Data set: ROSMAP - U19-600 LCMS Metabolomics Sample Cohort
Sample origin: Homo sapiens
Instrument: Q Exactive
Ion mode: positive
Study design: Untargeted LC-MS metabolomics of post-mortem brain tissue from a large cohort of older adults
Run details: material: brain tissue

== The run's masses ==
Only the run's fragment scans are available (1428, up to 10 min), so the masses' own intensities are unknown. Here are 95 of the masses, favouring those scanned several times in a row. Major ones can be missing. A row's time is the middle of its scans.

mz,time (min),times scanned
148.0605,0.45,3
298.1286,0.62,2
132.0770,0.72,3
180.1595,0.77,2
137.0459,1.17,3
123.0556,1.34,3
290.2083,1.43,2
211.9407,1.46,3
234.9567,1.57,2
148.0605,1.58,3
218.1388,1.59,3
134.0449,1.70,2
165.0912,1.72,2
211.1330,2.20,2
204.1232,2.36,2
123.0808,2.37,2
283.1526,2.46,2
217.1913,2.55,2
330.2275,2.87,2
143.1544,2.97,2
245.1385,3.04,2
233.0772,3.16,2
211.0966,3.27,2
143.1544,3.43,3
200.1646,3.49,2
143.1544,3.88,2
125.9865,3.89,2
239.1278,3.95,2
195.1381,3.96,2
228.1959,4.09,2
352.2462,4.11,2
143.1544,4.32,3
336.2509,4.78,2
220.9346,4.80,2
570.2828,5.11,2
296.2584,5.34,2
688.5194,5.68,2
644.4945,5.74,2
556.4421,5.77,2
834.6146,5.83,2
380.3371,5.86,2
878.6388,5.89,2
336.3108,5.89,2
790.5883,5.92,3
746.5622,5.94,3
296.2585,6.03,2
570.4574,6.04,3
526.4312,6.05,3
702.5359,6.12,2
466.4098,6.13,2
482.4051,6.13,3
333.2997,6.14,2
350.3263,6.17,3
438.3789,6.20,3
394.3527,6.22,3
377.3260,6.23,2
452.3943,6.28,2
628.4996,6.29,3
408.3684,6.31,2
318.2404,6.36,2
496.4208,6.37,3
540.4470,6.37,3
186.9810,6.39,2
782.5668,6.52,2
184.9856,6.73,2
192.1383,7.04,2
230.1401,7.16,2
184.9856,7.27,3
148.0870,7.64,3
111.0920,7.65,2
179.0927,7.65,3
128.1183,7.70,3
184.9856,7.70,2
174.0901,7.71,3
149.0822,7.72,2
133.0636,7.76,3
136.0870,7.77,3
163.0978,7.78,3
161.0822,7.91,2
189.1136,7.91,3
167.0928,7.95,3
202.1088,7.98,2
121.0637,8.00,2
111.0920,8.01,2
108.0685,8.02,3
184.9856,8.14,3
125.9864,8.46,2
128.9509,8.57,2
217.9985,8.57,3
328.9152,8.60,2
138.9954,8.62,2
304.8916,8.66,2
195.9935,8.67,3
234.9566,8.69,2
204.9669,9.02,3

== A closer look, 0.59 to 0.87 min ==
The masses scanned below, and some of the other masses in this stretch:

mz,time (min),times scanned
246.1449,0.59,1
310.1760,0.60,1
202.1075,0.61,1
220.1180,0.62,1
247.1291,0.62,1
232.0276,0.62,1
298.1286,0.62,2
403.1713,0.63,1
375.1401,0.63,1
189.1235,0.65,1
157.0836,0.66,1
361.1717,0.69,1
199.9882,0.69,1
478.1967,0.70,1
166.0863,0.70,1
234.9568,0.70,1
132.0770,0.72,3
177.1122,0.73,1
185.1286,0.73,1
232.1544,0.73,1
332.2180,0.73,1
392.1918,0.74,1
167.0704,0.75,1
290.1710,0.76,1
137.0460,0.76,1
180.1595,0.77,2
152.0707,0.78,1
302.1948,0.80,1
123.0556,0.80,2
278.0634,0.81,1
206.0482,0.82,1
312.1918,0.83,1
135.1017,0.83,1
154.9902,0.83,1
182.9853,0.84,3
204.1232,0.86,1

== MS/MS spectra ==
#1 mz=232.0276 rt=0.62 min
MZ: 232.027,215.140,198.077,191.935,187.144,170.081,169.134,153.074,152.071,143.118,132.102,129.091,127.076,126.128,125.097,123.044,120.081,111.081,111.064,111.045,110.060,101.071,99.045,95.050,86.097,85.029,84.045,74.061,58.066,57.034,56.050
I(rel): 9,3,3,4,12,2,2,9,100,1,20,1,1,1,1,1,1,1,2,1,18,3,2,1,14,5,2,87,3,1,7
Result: [M+H]+ of C8H9NO5S, probably Paracetamol sulfate, CC(=O)Nc1ccc(OS(=O)(=O)O)cc1.

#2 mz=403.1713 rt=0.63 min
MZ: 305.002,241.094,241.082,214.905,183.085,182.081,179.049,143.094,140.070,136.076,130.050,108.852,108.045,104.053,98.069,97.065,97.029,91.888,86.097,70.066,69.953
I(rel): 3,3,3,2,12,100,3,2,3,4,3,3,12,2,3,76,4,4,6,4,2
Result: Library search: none. Formula: undetermined. Small ions: 108.045 C6H6NO+, 97.065 C6H9O+, 86.097 C5H12N+.

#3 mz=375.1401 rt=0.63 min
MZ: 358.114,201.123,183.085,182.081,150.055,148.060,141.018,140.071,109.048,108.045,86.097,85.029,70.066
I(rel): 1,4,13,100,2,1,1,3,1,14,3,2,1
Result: Tentatively COc1cc(NC(C)=O)ccc1OC1OC(C(=O)O)C(O)C(O)C1O or a related isomer (C15H19NO9, [M+NH4]+). Estimated probability 0.63. Likely class: Organooxygen compounds.
Fragment ions:
  182.081: C9H12NO3+
  108.045: C6H6NO+

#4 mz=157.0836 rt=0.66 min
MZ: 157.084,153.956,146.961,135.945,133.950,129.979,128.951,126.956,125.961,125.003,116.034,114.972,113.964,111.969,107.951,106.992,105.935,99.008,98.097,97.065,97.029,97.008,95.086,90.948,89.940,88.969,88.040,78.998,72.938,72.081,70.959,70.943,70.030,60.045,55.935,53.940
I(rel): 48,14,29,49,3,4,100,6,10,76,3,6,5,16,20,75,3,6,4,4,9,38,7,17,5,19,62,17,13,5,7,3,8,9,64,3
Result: The ion is C6H14NaO3+. Another ion of the same compound would help confirm this. Much of the strong signal is not assigned to this ion.

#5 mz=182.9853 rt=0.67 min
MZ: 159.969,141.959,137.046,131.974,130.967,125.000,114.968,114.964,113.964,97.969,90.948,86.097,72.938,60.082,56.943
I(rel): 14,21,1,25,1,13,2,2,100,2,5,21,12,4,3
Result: Reads as inorganic or metal-containing ion. Estimated probability 0.80.

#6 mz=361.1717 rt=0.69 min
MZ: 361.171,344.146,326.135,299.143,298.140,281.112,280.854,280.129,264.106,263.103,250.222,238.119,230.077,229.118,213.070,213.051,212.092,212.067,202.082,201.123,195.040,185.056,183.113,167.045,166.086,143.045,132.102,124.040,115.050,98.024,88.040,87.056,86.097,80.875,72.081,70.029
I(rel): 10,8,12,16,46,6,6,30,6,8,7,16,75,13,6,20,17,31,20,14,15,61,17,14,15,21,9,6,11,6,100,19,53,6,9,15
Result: Tentatively Asp-Asn-Ile, CCC(C)C(NC(=O)C(CC(N)=O)NC(=O)C(N)CC(=O)O)C(=O)O or a related isomer (C14H24N4O7, [M+H]+). Estimated probability 0.52. Likely class: Polypeptides.
Structure candidates for C14H24N4O7 [M+H]+, most likely first:
  Asp-Asn-Ile, CCC(C)C(NC(=O)C(CC(N)=O)NC(=O)C(N)CC(=O)O)C(=O)O (0.41)
  Asn-Asp-Ile, CCC(C)C(NC(=O)C(CC(=O)O)NC(=O)C(N)CC(N)=O)C(=O)O (0.03)
  Asp-Asn-Leu, CC(C)CC(NC(=O)C(CC(N)=O)NC(=O)C(N)CC(=O)O)C(=O)O (0.03)
  something else (0.53)
Fragment ions:
  361.171: C14H25N4O7+ precursor
  344.146: C14H22N3O7+ (NH3 lost)
  326.135: C14H20N3O6+ (H2O + NH3 lost)
  298.140: C13H20N3O5+ (CH5NO2 lost)
  280.129: C13H18N3O4+
  263.103: C13H15N2O4+
  238.119: C11H16N3O3+
  230.077: C8H12N3O5+
  229.118: C10H17N2O4+
  213.051: C8H9N2O5+
  212.092: C10H14NO4+
  212.067: C8H10N3O4+
  202.082: C7H12N3O4+
  201.123: C9H17N2O3+
  195.040: C8H7N2O4+
  185.056: C7H9N2O4+
  183.113: C9H15N2O2+
  167.045: C7H7N2O3+
  166.086: C9H12NO2+
  143.045: C5H7N2O3+
  132.102: C6H14NO2+
  124.040: C6H6NO2+
  115.050: C4H7N2O2+
  98.024: C4H4NO2+
  88.040: C3H6NO2+
  87.056: C3H7N2O+
  86.097: C5H12N+
  72.081: C4H10N+
  70.029: C3H4NO+

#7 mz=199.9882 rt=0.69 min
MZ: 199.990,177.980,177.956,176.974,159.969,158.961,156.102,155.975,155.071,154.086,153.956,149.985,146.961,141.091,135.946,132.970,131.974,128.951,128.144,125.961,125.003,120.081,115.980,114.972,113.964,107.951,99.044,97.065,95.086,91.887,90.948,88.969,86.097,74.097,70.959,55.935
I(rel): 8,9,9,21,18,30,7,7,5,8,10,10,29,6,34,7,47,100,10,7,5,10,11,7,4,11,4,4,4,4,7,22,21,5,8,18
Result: Reads as inorganic or metal-containing ion. Estimated probability 0.80.

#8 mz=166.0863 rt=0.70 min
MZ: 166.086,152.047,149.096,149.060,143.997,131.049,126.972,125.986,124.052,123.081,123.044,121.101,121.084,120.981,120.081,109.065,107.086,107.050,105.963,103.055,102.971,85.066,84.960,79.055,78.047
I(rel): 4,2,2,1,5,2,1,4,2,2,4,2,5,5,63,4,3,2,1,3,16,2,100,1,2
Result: [M+H]+ of C9H11NO2, probably Phenylalanine, NC(Cc1ccccc1)C(=O)O. Much of the strong signal is not assigned to this ion.

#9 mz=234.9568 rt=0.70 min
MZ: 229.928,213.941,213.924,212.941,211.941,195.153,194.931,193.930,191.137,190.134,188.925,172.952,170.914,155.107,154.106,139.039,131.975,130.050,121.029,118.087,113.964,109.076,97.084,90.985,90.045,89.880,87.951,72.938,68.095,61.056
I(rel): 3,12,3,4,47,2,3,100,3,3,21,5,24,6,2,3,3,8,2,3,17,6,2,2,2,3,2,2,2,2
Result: Reads as inorganic or metal-containing ion. Estimated probability 0.80.

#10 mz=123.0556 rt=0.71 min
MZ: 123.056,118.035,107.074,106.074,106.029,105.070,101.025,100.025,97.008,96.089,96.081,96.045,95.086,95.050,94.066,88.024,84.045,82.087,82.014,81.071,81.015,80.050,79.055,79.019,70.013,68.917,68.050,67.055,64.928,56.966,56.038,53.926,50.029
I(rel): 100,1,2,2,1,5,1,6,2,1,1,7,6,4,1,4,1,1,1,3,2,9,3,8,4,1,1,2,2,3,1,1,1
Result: [M+H]+ of C6H6N2O, probably Nicotinamide, NC(=O)c1cccnc1.

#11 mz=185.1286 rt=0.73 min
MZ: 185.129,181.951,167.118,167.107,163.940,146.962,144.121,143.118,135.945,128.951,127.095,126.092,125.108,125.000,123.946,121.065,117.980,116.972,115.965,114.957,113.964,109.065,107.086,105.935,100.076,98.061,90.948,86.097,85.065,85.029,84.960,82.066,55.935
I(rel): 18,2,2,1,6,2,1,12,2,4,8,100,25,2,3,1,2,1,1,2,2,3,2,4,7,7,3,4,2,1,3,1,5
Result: C9H17N2O2+; most likely C9H16N2O2 as [M+H]+. No structure assigned. Estimated probability 0.87.
Structure candidates for C9H16N2O2 [M+H]+, most likely first:
  N-[3-(2-oxopyrrolidin-1-yl)propyl]acetamide, CC(=O)NCCCN1CCCC1=O (0.51)
  something else (0.49)
Fragment ions:
  185.129: C9H17N2O2+ precursor
  143.118: C7H15N2O+ (C2H2O lost)
  126.092: C7H12NO+ (C2H5NO lost)
  125.108: C7H13N2+ (C2H4O2 lost)
  100.076: C5H10NO+ (C4H7NO lost)
  98.061: C5H8NO+ (C4H9NO lost)

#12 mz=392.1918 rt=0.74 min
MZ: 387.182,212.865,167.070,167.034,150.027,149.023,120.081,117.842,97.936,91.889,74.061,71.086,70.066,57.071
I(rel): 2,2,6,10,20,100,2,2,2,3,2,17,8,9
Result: Tentative composition C17H30NO9+. Estimated probability 0.60.
Fragment ions:
  167.070: C9H11O3+
  167.034: C8H7O4+
  149.023: C8H5O3+
  71.086: C5H11+
  57.071: C4H9+

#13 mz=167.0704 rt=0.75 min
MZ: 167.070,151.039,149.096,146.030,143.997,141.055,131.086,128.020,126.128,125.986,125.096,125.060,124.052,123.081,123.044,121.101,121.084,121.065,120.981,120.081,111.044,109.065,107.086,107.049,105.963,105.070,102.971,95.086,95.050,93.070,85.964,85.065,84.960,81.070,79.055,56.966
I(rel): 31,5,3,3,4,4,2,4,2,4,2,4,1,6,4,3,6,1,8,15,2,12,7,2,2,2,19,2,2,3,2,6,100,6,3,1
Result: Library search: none. Formula: undetermined. Small ions: 123.081 C8H11O+, 109.065 C7H9O+, 107.086 C8H11+, 85.065 C5H9O+, 81.070 C6H9+.

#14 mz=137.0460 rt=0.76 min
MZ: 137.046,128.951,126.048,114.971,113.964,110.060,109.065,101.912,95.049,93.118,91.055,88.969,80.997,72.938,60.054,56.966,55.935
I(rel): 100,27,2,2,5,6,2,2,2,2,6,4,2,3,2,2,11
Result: Tentative composition C5H5N4O+. This scan alone may not settle the call.

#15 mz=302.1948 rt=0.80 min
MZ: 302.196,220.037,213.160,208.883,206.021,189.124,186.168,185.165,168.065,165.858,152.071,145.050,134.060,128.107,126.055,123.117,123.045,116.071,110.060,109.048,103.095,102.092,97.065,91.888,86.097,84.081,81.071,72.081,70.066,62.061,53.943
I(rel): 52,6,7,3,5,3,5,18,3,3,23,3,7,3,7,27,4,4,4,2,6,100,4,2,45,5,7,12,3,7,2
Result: C15H28NO5+; most likely C15H27NO5 as [M+H]+. No structure assigned. Estimated probability 0.75.
Fragment ions:
  302.196: C15H28NO5+ precursor
  152.071: C8H10NO2+
  134.060: C8H8NO+
  126.055: C6H8NO2+
  123.117: C9H15+
  102.092: C5H12NO+
  97.065: C6H9O+
  86.097: C5H12N+
  84.081: C5H10N+
  81.071: C6H9+
  72.081: C4H10N+
  62.061: C2H8NO+

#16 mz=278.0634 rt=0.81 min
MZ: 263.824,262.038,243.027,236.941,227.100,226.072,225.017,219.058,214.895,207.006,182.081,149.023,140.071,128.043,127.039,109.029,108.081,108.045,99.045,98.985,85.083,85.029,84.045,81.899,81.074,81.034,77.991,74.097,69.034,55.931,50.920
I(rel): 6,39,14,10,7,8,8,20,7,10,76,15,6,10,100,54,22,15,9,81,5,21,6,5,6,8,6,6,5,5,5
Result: Tentatively Glucose 6-phosphate, O=P(O)(O)OCC1OC(O)C(O)C(O)C1O or a related isomer (C6H13O9P, [M+NH4]+). Estimated probability 0.56.
Fragment ions:
  243.027: C6H12O8P+ (H2O + NH3 lost)
  225.017: C6H10O7P+ (2 H2O + NH3 lost)
  207.006: C6H8O6P+
  127.039: C6H7O3+
  109.029: C6H5O2+
  99.045: C5H7O2+
  98.985: H4O4P+
  85.029: C4H5O2+
  81.034: C5H5O+
  69.034: C4H5O+

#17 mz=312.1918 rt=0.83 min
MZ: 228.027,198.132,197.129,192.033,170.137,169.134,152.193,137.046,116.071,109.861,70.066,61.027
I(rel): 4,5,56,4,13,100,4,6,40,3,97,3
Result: Tentatively Pro-Val-Pro, CC(C)C(NC(=O)C1CCCN1)C(=O)N1CCCC1C(=O)O or a related isomer (C15H25N3O4, [M+H]+). Estimated probability 0.61. Likely class: Carboxylic acids and derivatives.
Fragment ions:
  197.129: C10H17N2O2+
  169.134: C9H17N2O+
  116.071: C5H10NO2+
  70.066: C4H8N+

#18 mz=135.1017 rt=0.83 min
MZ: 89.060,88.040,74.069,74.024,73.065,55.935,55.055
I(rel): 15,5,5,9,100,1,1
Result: [M+H]+ of C6H14O3, probably 2-(2-Ethoxyethoxy)ethanol, CCOCCOCCO. Estimated probability 0.80. Likely class: Organooxygen compounds.
Structure candidates for C6H14O3 [M+H]+, most likely first:
  2-(2-Ethoxyethoxy)ethanol, CCOCCOCCO (0.80)
  something else (0.20)
Fragment ions:
  89.060: C4H9O2+ (C2H6O lost)
  73.065: C4H9O+ from *CCOCC

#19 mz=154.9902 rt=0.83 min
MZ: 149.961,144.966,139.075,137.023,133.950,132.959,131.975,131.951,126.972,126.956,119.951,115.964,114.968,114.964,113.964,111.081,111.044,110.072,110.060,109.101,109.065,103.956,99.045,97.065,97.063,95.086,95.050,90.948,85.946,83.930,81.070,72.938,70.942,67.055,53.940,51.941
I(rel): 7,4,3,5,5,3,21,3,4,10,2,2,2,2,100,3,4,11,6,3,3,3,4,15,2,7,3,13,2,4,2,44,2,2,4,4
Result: Reads as inorganic or metal-containing ion. Estimated probability 0.80.

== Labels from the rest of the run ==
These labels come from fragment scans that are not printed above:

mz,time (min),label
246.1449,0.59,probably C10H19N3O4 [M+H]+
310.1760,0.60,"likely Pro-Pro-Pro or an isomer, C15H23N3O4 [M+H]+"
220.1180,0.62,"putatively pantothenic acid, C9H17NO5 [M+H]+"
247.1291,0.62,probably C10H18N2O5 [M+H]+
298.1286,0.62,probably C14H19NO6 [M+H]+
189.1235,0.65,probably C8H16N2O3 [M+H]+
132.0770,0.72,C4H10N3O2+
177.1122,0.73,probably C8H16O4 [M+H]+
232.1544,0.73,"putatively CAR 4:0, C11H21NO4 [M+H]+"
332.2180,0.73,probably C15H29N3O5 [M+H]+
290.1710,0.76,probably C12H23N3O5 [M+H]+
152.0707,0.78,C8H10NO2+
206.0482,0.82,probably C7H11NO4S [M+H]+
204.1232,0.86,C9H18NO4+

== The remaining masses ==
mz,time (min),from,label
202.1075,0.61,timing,probably [M+H-H2O]+ of the molecule that gives 220.1180 (putatively pantothenic acid)
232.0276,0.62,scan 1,"likely Paracetamol sulfate, C8H9NO5S [M+H]+"
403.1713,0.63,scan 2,unlabelled
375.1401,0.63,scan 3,"tentatively COc1cc(NC(C)=O)ccc1OC1OC(C(=O)O)C(O)C(O)C1O or an isomer, C15H19NO9 [M+NH4]+"
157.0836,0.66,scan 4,probably C6H14NaO3+ (the spectrum may be mixed)
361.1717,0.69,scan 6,"tentatively Asp-Asn-Ile or an isomer, C14H24N4O7 [M+H]+"
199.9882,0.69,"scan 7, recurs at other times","probably an inorganic or metal-containing ion (perhaps background, or a peak's tail)"
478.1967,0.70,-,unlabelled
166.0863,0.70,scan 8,"likely Phenylalanine, C9H11NO2 [M+H]+ (the spectrum may be mixed)"
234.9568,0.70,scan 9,probably an inorganic or metal-containing ion
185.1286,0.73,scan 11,probably C9H16N2O2 [M+H]+
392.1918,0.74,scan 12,tentatively C17H30NO9+
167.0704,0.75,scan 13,unlabelled
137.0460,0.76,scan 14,tentatively C5H5N4O+
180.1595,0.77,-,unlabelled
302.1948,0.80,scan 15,probably C15H27NO5 [M+H]+
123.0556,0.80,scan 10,"likely Nicotinamide, C6H6N2O [M+H]+"
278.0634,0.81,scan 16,"tentatively Glucose 6-phosphate or an isomer, C6H13O9P [M+NH4]+"
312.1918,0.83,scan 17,"tentatively Pro-Val-Pro or an isomer, C15H25N3O4 [M+H]+"
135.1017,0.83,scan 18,"likely 2-(2-Ethoxyethoxy)ethanol, C6H14O3 [M+H]+, usually a lab contaminant"
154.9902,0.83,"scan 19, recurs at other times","probably an inorganic or metal-containing ion (perhaps background, or a peak's tail)"
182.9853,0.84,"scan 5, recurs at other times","probably an inorganic or metal-containing ion (perhaps background, or a peak's tail)"

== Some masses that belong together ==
- At 0.62 min, 2 masses probably come from one molecule, putatively pantothenic acid (C9H17NO5): 220.1180 [M+H]+ and 202.1075 [M+H-H2O]+.